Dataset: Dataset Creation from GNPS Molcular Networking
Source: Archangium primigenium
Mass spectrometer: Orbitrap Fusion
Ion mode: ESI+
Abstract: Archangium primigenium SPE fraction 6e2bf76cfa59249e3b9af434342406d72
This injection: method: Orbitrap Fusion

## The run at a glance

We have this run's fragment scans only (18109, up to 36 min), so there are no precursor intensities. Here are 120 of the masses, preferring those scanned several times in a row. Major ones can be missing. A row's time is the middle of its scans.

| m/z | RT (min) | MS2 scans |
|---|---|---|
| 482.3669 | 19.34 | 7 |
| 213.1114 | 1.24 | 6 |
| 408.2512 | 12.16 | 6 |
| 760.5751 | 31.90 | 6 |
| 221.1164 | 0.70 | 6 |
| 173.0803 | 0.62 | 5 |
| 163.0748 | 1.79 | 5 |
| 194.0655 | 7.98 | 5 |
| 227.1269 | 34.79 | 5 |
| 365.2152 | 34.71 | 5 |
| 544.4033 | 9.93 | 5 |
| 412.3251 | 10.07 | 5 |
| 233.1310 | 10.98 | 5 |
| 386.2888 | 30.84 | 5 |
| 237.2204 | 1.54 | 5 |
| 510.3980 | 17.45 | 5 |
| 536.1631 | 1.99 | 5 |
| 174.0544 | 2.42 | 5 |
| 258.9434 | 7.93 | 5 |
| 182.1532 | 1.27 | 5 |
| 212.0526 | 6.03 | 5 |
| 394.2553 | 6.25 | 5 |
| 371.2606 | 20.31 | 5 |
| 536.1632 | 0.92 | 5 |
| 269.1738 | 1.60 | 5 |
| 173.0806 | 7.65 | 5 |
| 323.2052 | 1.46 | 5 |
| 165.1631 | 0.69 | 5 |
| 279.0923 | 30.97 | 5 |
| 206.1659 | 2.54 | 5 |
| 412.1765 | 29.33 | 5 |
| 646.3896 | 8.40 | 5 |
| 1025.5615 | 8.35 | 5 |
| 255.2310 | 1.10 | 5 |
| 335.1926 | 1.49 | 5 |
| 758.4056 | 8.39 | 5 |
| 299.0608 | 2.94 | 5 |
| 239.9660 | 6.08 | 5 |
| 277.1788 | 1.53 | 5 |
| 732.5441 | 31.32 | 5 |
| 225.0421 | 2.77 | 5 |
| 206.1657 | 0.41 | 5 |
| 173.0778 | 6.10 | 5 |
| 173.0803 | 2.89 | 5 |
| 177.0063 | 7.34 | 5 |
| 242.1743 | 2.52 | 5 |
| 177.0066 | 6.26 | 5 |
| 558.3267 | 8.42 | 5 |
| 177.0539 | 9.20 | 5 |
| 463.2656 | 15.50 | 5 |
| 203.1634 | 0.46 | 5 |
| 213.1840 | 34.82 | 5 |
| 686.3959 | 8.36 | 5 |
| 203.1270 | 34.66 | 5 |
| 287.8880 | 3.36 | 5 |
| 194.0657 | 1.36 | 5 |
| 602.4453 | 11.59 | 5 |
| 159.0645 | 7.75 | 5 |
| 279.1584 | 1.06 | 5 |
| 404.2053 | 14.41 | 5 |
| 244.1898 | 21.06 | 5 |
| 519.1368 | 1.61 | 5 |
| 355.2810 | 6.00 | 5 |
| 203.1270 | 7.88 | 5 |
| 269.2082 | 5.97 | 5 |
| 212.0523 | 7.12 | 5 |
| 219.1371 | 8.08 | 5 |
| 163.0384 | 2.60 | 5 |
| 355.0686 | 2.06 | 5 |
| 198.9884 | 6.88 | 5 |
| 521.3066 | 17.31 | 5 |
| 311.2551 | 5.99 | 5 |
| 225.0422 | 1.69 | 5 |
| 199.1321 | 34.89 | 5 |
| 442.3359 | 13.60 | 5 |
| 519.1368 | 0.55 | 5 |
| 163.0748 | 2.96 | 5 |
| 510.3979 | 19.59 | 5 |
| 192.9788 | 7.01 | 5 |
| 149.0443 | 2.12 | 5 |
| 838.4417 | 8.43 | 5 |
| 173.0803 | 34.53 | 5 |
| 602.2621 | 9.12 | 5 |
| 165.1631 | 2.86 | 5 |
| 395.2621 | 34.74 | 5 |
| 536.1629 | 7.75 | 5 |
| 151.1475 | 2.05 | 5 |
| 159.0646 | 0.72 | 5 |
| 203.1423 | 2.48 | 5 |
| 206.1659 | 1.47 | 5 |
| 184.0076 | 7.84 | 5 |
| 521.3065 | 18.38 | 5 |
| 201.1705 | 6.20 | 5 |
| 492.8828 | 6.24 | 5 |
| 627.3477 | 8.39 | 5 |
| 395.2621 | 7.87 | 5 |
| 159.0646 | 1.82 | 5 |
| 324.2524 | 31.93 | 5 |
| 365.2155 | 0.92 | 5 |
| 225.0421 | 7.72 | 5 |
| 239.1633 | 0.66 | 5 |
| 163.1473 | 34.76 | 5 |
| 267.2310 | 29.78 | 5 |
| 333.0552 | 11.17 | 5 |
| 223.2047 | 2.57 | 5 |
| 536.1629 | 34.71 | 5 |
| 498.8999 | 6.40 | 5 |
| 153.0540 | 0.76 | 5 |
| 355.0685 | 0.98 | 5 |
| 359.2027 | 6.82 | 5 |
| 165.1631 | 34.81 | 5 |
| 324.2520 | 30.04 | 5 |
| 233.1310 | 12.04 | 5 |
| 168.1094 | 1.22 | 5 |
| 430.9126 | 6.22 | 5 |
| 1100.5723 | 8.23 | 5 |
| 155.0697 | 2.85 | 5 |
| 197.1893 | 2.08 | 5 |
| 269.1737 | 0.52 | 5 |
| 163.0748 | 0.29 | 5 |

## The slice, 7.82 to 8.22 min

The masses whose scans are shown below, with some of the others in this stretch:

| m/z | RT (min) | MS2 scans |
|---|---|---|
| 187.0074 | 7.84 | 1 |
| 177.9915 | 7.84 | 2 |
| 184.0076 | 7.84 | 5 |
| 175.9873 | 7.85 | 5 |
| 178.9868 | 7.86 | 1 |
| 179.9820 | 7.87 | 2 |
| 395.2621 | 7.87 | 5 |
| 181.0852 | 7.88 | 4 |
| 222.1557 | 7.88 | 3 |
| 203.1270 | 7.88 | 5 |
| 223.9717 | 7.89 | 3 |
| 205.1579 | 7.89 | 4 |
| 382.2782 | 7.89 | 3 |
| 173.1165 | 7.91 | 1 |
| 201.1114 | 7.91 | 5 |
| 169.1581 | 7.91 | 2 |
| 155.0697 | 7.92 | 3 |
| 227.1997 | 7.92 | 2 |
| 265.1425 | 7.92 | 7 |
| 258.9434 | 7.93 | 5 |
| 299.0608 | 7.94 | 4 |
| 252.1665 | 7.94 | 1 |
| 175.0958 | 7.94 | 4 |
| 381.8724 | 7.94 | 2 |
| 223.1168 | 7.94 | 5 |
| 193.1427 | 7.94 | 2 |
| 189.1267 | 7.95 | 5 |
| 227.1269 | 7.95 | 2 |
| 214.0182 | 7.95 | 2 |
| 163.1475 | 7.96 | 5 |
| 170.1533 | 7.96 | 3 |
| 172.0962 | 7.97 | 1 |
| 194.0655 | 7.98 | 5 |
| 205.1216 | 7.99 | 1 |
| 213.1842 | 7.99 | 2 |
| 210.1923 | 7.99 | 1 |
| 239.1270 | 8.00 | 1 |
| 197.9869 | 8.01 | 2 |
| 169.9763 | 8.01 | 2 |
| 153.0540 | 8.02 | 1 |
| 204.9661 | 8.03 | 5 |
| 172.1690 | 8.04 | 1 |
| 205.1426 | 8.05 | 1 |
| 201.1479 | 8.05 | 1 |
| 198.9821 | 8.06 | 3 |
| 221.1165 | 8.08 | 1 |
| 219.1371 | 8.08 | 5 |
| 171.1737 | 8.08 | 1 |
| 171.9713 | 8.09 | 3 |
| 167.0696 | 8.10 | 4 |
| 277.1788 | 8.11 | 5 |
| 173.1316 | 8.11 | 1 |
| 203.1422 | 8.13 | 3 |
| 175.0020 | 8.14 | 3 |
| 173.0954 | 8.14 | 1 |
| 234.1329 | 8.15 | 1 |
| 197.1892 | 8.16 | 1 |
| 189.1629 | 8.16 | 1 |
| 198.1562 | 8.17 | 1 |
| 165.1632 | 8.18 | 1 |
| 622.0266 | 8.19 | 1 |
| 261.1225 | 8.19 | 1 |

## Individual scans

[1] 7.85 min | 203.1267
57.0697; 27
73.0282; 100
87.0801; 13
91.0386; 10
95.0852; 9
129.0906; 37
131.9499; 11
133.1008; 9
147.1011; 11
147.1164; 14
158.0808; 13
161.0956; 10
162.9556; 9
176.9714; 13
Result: Ion C10H19O4+, likely [M+H]+ of C10H18O4; structure open.
Peak formulas, by exact mass:
57.0697 C4H9+
73.0282 C3H5O2+
87.0801 C5H11O+
91.0386 C3H7O3+
95.0852 C7H11+
129.0906 C7H13O2+ loss of C3H6O2
147.1011 C7H15O3+ loss of C3H4O

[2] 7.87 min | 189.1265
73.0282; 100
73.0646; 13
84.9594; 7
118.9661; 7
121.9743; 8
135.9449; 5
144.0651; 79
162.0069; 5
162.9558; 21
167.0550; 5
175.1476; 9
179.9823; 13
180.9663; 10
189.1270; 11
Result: Ion formula probably C13H17O+. Another ion of the same compound would help confirm this. Much of the strong signal is not assigned to this ion.

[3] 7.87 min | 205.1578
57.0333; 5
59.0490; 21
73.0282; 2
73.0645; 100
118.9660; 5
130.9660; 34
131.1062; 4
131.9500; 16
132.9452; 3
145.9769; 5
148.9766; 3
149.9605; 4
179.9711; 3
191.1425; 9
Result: Composition C14H21O+; not identified further. A better scan would help confirm this.
Peak formulas, by exact mass:
57.0333 C3H5O+
59.0490 C3H7O+
73.0645 C4H9O+
191.1425 C13H19O+ loss of CH2

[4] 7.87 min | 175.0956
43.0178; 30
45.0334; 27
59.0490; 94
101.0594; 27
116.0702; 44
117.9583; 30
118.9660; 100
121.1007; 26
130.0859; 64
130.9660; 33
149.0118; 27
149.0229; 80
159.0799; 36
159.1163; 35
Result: Ion C8H15O4+, likely [M+H]+ of C8H14O4; structure open. Much of the strong signal is not assigned to this ion.

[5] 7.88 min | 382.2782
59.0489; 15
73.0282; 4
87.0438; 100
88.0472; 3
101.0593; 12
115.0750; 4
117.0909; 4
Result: Ion C18H40NO7+, likely [M+NH4]+ of C18H36O7; structure open. A better scan would help confirm this.
Peak formulas, by exact mass:
59.0489 C3H7O+
87.0438 C4H7O2+
101.0593 C5H9O2+
115.0750 C6H11O2+

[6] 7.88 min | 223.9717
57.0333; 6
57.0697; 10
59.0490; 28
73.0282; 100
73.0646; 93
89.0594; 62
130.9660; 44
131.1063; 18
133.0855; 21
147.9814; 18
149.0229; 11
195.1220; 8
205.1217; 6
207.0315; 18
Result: No formula scored well. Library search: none.

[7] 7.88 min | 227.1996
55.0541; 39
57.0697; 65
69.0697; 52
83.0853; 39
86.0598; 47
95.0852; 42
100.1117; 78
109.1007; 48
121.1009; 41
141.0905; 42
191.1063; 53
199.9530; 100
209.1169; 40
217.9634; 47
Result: Ion C14H27O2+, likely [M+H]+ of C14H26O2; structure open.

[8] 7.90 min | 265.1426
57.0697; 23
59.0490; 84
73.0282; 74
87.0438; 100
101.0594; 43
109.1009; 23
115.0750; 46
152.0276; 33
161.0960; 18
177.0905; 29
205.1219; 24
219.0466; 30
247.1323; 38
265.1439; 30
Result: Composition C15H21O4+; not identified further.
Peak formulas, by exact mass:
57.0697 C4H9+
59.0490 C3H7O+
73.0282 C3H5O2+
87.0438 C4H7O2+
101.0594 C5H9O2+
109.1009 C8H13+
115.0750 C6H11O2+
161.0960 C11H13O+
177.0905 C11H13O2+ loss of C4H8O2
205.1219 C13H17O2+ loss of C2H4O2
247.1323 C15H19O3+ loss of H2O
265.1439 C15H21O4+ (precursor)

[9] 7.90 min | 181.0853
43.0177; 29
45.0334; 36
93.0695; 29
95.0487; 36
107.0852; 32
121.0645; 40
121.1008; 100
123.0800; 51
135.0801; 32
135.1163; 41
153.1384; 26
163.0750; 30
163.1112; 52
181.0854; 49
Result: Ion C10H13O3+, likely [M+H]+ of C10H12O3; structure open.
Peak formulas, by exact mass:
43.0177 C2H3O+
45.0334 C2H5O+
93.0695 C7H9+ loss of C3H4O3
95.0487 C6H7O+ loss of C4H6O2
107.0852 C8H11+ loss of C2H2O3
121.0645 C8H9O+ loss of C2H4O2
123.0800 C8H11O+ loss of C2H2O2
135.0801 C9H11O+ loss of CH2O2
163.0750 C10H11O2+ loss of H2O
181.0854 C10H13O3+ (precursor)

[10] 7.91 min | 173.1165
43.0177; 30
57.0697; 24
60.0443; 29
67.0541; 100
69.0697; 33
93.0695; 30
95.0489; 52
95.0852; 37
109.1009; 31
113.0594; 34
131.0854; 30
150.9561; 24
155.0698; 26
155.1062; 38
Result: Composition C9H17O3+; not identified further.
Peak formulas, by exact mass:
43.0177 C2H3O+
57.0697 C4H9+
67.0541 C5H7+
69.0697 C5H9+
93.0695 C7H9+
95.0489 C6H7O+
95.0852 C7H11+ loss of C2H6O3
109.1009 C8H13+ loss of CH2O2 + H2O
113.0594 C6H9O2+ loss of C3H8O
155.1062 C9H15O2+ loss of H2O

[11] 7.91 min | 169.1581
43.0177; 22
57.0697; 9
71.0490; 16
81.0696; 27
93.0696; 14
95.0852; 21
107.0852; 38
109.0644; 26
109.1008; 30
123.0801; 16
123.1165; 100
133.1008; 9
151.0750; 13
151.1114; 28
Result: Ion C11H21O+, likely [M+H]+ of C11H20O; structure open.
Peak formulas, by exact mass:
43.0177 C2H3O+
57.0697 C4H9+
71.0490 C4H7O+ loss of C7H14
81.0696 C6H9+ loss of C5H12O
95.0852 C7H11+ loss of C4H10O
107.0852 C8H11+
109.1008 C8H13+ loss of C3H8O
123.1165 C9H15+ loss of C2H6O

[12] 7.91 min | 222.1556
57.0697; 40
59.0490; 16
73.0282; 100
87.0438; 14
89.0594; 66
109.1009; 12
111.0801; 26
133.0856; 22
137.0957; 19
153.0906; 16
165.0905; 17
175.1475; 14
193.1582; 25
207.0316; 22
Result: Ion formula probably C14H21O2+. What was isolated is the M+1 isotope of that ion.

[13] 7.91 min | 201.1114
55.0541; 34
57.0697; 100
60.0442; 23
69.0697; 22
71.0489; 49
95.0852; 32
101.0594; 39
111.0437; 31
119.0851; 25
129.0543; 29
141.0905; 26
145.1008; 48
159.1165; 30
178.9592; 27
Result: Composition C10H17O4+; not identified further.
Peak formulas, by exact mass:
55.0541 C4H7+
57.0697 C4H9+
69.0697 C5H9+
71.0489 C4H7O+
95.0852 C7H11+
101.0594 C5H9O2+
111.0437 C6H7O2+ loss of C4H10O2
119.0851 C9H11+
129.0543 C6H9O3+ loss of C4H8O
141.0905 C8H13O2+ loss of C2H4O2

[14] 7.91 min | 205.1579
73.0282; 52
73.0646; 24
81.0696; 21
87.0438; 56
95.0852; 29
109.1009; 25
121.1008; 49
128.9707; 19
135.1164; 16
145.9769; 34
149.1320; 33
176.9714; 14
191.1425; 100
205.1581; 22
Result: Composition C14H21O+; not identified further.
Peak formulas, by exact mass:
73.0646 C4H9O+
81.0696 C6H9+
95.0852 C7H11+
109.1009 C8H13+ loss of C6H8O
121.1008 C9H13+ loss of C5H8O
135.1164 C10H15+ loss of C4H6O
149.1320 C11H17+ loss of C3H4O
191.1425 C13H19O+ loss of CH2
205.1581 C14H21O+ (precursor)

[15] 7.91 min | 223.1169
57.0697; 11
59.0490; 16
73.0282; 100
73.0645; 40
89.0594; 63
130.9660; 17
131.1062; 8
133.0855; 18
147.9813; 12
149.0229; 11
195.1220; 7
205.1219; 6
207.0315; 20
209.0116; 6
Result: Ion C9H19O6+, likely [M+H]+ of C9H18O6; structure open.
Peak formulas, by exact mass:
57.0697 C4H9+
59.0490 C3H7O+
73.0282 C3H5O2+
73.0645 C4H9O+
89.0594 C4H9O2+
131.1062 C7H15O2+ loss of C2H4O4
195.1220 C8H19O5+ loss of CO
Structure candidates for C9H18O6 [M+H]+, most likely first:
2-[2-[2-(2-hydroxyethoxy)ethoxy]ethoxy]ethyl formate, O=COCCOCCOCCOCCO 0.50
something else 0.50

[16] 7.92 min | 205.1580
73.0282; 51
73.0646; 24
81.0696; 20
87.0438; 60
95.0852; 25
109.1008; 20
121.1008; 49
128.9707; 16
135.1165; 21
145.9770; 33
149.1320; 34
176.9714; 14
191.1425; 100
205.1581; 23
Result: Composition C14H21O+; not identified further.
Peak formulas, by exact mass:
73.0646 C4H9O+
81.0696 C6H9+
95.0852 C7H11+
109.1008 C8H13+ loss of C6H8O
121.1008 C9H13+ loss of C5H8O
135.1165 C10H15+ loss of C4H6O
149.1320 C11H17+ loss of C3H4O
191.1425 C13H19O+ loss of CH2
205.1581 C14H21O+ (precursor)

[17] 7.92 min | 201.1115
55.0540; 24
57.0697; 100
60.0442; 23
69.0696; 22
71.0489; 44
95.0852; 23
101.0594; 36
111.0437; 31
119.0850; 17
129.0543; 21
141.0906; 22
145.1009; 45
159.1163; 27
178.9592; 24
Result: Composition C10H17O4+; not identified further.
Peak formulas, by exact mass:
55.0540 C4H7+
57.0697 C4H9+
69.0696 C5H9+
71.0489 C4H7O+
95.0852 C7H11+
101.0594 C5H9O2+
111.0437 C6H7O2+ loss of C4H10O2
119.0850 C9H11+
129.0543 C6H9O3+ loss of C4H8O
141.0906 C8H13O2+ loss of C2H4O2

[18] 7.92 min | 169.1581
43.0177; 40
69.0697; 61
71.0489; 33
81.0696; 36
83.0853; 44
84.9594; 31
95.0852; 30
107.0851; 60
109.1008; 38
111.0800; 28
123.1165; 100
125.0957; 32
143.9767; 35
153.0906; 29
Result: Ion C11H21O+, likely [M+H]+ of C11H20O; structure open.
Peak formulas, by exact mass:
43.0177 C2H3O+
69.0697 C5H9+
71.0489 C4H7O+ loss of C7H14
81.0696 C6H9+ loss of C5H12O
83.0853 C6H11+ loss of C5H10O
95.0852 C7H11+ loss of C4H10O
107.0851 C8H11+
109.1008 C8H13+ loss of C3H8O
111.0800 C7H11O+ loss of C4H10
123.1165 C9H15+ loss of C2H6O
125.0957 C8H13O+ loss of C3H8

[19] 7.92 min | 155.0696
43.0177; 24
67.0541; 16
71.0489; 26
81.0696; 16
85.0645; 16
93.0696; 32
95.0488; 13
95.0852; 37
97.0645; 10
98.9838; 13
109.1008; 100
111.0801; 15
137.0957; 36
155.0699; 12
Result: Ion C8H11O3+, likely [M+H]+ of C8H10O3; structure open.
Peak formulas, by exact mass:
43.0177 C2H3O+
67.0541 C5H7+ loss of C3H4O3
71.0489 C4H7O+ loss of C4H4O2
81.0696 C6H9+ loss of C2H2O3
85.0645 C5H9O+ loss of C3H2O2
93.0696 C7H9+ loss of CH2O3
95.0488 C6H7O+ loss of C2H4O2
97.0645 C6H9O+ loss of C2H2O2
111.0801 C7H11O+ loss of CO2
155.0699 C8H11O3+ (precursor)

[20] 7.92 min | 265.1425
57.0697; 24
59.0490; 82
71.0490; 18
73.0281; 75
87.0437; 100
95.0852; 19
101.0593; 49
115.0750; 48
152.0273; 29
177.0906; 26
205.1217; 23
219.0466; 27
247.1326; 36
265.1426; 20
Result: Composition C15H21O4+; not identified further.
Peak formulas, by exact mass:
57.0697 C4H9+
59.0490 C3H7O+
71.0490 C4H7O+
73.0281 C3H5O2+
87.0437 C4H7O2+
95.0852 C7H11+
101.0593 C5H9O2+
115.0750 C6H11O2+
177.0906 C11H13O2+ loss of C4H8O2
205.1217 C13H17O2+ loss of C2H4O2
247.1326 C15H19O3+ loss of H2O
265.1426 C15H21O4+ (precursor)

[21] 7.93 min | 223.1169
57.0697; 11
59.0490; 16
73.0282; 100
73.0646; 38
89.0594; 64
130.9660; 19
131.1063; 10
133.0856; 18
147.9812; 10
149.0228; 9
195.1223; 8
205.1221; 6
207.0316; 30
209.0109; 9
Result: Ion C9H19O6+, likely [M+H]+ of C9H18O6; structure open.
Peak formulas, by exact mass:
57.0697 C4H9+
59.0490 C3H7O+
73.0282 C3H5O2+
73.0646 C4H9O+
89.0594 C4H9O2+
131.1063 C7H15O2+ loss of C2H4O4
195.1223 C8H19O5+ loss of CO
Structure candidates for C9H18O6 [M+H]+, most likely first:
2-[2-[2-(2-hydroxyethoxy)ethoxy]ethoxy]ethyl formate, O=COCCOCCOCCOCCO 0.50
something else 0.50

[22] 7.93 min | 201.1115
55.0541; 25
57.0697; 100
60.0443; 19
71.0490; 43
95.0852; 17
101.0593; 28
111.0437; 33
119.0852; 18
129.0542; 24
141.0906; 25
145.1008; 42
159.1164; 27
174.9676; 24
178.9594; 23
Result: Composition C10H17O4+; not identified further.
Peak formulas, by exact mass:
55.0541 C4H7+
57.0697 C4H9+
71.0490 C4H7O+
95.0852 C7H11+
101.0593 C5H9O2+
111.0437 C6H7O2+ loss of C4H10O2
119.0852 C9H11+
129.0542 C6H9O3+ loss of C4H8O
141.0906 C8H13O2+ loss of C2H4O2

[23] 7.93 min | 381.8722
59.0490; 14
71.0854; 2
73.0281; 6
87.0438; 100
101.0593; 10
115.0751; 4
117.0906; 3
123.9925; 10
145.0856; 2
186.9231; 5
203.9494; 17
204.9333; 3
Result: By mass alone: 101.0593 C5H9O2+, 87.0438 C4H7O2+, 73.0281 C3H5O2+, 59.0490 C3H7O+. No formula scored well. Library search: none.

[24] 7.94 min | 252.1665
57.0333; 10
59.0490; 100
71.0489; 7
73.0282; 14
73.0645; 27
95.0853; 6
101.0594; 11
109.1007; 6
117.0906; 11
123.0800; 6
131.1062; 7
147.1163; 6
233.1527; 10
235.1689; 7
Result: By mass alone: 131.1062 C7H15O2+, 117.0906 C6H13O2+, 109.1007 C8H13+, 101.0594 C5H9O2+, 95.0853 C7H11+, 73.0645 C4H9O+, 73.0282 C3H5O2+, 71.0489 C4H7O+, 59.0490 C3H7O+, 57.0333 C3H5O+. No formula scored well. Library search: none.

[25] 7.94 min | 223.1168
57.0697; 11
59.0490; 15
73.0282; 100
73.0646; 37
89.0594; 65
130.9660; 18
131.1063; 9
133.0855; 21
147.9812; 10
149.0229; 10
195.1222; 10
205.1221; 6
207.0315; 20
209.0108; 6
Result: Ion C9H19O6+, likely [M+H]+ of C9H18O6; structure open.
Peak formulas, by exact mass:
57.0697 C4H9+
59.0490 C3H7O+
73.0282 C3H5O2+
73.0646 C4H9O+
89.0594 C4H9O2+
131.1063 C7H15O2+ loss of C2H4O4
195.1222 C8H19O5+ loss of CO
Structure candidates for C9H18O6 [M+H]+, most likely first:
2-[2-[2-(2-hydroxyethoxy)ethoxy]ethoxy]ethyl formate, O=COCCOCCOCCOCCO 0.50
something else 0.50

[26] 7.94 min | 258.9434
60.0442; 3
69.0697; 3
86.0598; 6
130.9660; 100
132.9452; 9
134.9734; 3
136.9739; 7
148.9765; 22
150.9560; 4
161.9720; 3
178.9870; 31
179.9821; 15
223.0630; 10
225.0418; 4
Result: Reads as inorganic or metal-containing ion.

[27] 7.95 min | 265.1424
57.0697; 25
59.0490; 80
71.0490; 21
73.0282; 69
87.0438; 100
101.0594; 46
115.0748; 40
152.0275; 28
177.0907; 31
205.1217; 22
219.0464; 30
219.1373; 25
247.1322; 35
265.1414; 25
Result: Composition C15H21O4+; not identified further.
Peak formulas, by exact mass:
57.0697 C4H9+
59.0490 C3H7O+
71.0490 C4H7O+
73.0282 C3H5O2+
87.0438 C4H7O2+
101.0594 C5H9O2+
115.0748 C6H11O2+
177.0907 C11H13O2+ loss of C4H8O2
205.1217 C13H17O2+ loss of C2H4O2
219.1373 C14H19O2+ loss of CH2O2
247.1322 C15H19O3+ loss of H2O
265.1414 C15H21O4+ (precursor)

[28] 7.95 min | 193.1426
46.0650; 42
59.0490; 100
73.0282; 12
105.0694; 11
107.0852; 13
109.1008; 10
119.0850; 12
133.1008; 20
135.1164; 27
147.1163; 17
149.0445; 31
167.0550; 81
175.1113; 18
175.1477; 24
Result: Ion formula probably C9H21O4+.

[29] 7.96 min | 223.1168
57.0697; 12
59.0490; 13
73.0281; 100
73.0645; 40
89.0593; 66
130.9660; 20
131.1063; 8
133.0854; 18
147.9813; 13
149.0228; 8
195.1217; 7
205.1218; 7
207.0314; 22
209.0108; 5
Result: Ion C9H19O6+, likely [M+H]+ of C9H18O6; structure open.
Peak formulas, by exact mass:
57.0697 C4H9+
59.0490 C3H7O+
73.0281 C3H5O2+
73.0645 C4H9O+
89.0593 C4H9O2+
131.1063 C7H15O2+ loss of C2H4O4
195.1217 C8H19O5+ loss of CO
Structure candidates for C9H18O6 [M+H]+, most likely first:
2-[2-[2-(2-hydroxyethoxy)ethoxy]ethoxy]ethyl formate, O=COCCOCCOCCOCCO 0.50
something else 0.50

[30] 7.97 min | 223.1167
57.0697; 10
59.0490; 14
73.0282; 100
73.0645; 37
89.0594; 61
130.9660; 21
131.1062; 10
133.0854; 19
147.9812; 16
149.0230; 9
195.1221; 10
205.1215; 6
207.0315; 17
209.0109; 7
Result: Ion C9H19O6+, likely [M+H]+ of C9H18O6; structure open.
Peak formulas, by exact mass:
57.0697 C4H9+
59.0490 C3H7O+
73.0282 C3H5O2+
73.0645 C4H9O+
89.0594 C4H9O2+
131.1062 C7H15O2+ loss of C2H4O4
195.1221 C8H19O5+ loss of CO
Structure candidates for C9H18O6 [M+H]+, most likely first:
2-[2-[2-(2-hydroxyethoxy)ethoxy]ethoxy]ethyl formate, O=COCCOCCOCCOCCO 0.50
something else 0.50

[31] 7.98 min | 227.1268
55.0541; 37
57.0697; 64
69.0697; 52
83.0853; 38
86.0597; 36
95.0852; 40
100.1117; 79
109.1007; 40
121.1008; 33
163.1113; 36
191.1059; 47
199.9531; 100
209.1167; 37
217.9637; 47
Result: Ion C12H19O4+, likely [M+H]+ of C12H18O4; structure open.
Peak formulas, by exact mass:
55.0541 C4H7+
57.0697 C4H9+
69.0697 C5H9+
83.0853 C6H11+
95.0852 C7H11+
109.1007 C8H13+
121.1008 C9H13+
163.1113 C11H15O+ loss of CH2O2 + H2O
191.1059 C12H15O2+ loss of 2 H2O
209.1167 C12H17O3+ loss of H2O

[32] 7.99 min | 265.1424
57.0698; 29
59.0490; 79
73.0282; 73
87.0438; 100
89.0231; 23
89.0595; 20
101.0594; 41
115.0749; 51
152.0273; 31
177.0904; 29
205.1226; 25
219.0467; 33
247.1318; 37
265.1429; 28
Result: Composition C15H21O4+; not identified further.
Peak formulas, by exact mass:
57.0698 C4H9+
59.0490 C3H7O+
73.0282 C3H5O2+
87.0438 C4H7O2+
89.0231 C3H5O3+
101.0594 C5H9O2+
115.0749 C6H11O2+
177.0904 C11H13O2+ loss of C4H8O2
205.1226 C13H17O2+ loss of C2H4O2
247.1318 C15H19O3+ loss of H2O
265.1429 C15H21O4+ (precursor)

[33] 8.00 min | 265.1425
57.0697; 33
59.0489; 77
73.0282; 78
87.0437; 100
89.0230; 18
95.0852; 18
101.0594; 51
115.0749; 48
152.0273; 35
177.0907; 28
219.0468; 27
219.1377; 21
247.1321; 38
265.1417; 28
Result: Composition C15H21O4+; not identified further.
Peak formulas, by exact mass:
57.0697 C4H9+
59.0489 C3H7O+
73.0282 C3H5O2+
87.0437 C4H7O2+
89.0230 C3H5O3+
95.0852 C7H11+
101.0594 C5H9O2+
115.0749 C6H11O2+
177.0907 C11H13O2+ loss of C4H8O2
219.1377 C14H19O2+ loss of CH2O2
247.1321 C15H19O3+ loss of H2O
265.1417 C15H21O4+ (precursor)

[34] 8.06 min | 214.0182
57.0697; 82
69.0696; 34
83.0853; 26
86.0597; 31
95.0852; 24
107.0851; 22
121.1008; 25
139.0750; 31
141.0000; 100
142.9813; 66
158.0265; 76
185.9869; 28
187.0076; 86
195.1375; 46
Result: Precursor loses HCN to 187.0076, C2H4 to 185.9869. No formula scored well. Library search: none.

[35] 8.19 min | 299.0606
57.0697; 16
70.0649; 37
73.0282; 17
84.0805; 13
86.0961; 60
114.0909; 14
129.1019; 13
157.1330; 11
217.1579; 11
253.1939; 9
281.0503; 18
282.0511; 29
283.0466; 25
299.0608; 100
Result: Precursor loses H2O to 281.0503. By mass alone: 86.0961 C5H12N+, 84.0805 C5H10N+, 73.0282 C3H5O2+, 70.0649 C4H8N+, 57.0697 C4H9+. No formula scored well. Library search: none.

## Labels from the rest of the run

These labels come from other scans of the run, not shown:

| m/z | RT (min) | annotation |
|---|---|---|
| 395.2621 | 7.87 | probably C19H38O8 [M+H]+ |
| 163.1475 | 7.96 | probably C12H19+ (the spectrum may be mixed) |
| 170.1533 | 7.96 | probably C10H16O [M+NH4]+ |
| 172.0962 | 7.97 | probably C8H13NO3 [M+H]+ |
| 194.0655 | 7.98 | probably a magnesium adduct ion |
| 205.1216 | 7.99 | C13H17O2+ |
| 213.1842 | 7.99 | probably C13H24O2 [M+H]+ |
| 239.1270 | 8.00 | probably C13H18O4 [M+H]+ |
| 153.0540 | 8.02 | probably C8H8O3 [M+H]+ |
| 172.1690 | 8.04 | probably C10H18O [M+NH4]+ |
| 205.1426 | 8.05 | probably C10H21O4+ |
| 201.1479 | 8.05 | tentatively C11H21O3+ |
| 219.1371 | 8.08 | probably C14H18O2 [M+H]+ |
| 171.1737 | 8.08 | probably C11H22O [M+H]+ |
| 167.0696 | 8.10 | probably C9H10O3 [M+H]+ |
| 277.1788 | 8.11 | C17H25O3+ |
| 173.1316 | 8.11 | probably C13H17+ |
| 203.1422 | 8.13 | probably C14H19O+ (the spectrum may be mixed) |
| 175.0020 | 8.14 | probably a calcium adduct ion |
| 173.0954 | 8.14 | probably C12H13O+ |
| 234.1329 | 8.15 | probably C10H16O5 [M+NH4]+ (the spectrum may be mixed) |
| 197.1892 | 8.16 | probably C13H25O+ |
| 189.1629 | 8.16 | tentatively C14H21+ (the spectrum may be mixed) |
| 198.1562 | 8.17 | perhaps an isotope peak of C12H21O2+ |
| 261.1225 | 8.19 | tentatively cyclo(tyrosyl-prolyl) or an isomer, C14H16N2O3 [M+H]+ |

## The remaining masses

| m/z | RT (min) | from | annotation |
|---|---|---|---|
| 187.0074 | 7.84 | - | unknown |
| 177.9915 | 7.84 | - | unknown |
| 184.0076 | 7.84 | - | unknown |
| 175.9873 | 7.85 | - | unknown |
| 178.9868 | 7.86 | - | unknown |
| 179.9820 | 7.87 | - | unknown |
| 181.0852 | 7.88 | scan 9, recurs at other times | probably C10H12O3 [M+H]+ (perhaps background, or a peak's tail) |
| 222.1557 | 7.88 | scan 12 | perhaps an isotope peak of C14H21O2+ |
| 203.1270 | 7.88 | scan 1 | probably C10H18O4 [M+H]+ |
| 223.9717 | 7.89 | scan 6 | unknown |
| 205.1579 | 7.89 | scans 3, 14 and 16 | probably C14H21O+ |
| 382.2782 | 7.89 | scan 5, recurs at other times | probably C18H36O7 [M+NH4]+ (perhaps background, or a peak's tail) |
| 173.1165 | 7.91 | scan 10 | C9H17O3+ |
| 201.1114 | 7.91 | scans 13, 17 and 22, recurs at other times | C10H17O4+ (perhaps background, or a peak's tail) |
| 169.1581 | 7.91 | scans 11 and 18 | probably C11H20O [M+H]+ |
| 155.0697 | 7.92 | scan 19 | probably C8H10O3 [M+H]+ |
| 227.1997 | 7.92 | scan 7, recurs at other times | probably C14H26O2 [M+H]+ (perhaps background, or a peak's tail) |
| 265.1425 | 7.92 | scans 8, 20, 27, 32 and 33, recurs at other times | C15H21O4+ (perhaps background, or a peak's tail) |
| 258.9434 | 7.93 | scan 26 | probably an inorganic or metal-containing ion |
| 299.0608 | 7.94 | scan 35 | unknown |
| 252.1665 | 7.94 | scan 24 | unknown |
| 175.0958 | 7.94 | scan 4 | probably C8H14O4 [M+H]+ (the spectrum may be mixed) |
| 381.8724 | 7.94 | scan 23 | unknown |
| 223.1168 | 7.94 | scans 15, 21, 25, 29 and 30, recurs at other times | probably C9H18O6 [M+H]+ (perhaps background, or a peak's tail) |
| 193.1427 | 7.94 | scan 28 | tentatively C9H21O4+ |
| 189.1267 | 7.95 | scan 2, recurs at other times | tentatively C13H17O+ (the spectrum may be mixed) (perhaps background, or a peak's tail) |
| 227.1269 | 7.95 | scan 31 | probably C12H18O4 [M+H]+ |
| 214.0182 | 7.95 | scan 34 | unknown |
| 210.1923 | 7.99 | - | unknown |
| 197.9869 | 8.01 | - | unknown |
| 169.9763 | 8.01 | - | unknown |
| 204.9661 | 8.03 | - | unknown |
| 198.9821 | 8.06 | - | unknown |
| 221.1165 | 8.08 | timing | probably [M+H-H2O]+ of the molecule that gives 239.1270 (C13H18O4) |
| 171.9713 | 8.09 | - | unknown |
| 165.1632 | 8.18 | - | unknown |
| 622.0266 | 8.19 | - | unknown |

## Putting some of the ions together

- At 8.00 min, 2 masses probably come from one molecule, C13H18O4: 239.1270 [M+H]+ and 221.1165 [M+H-H2O]+.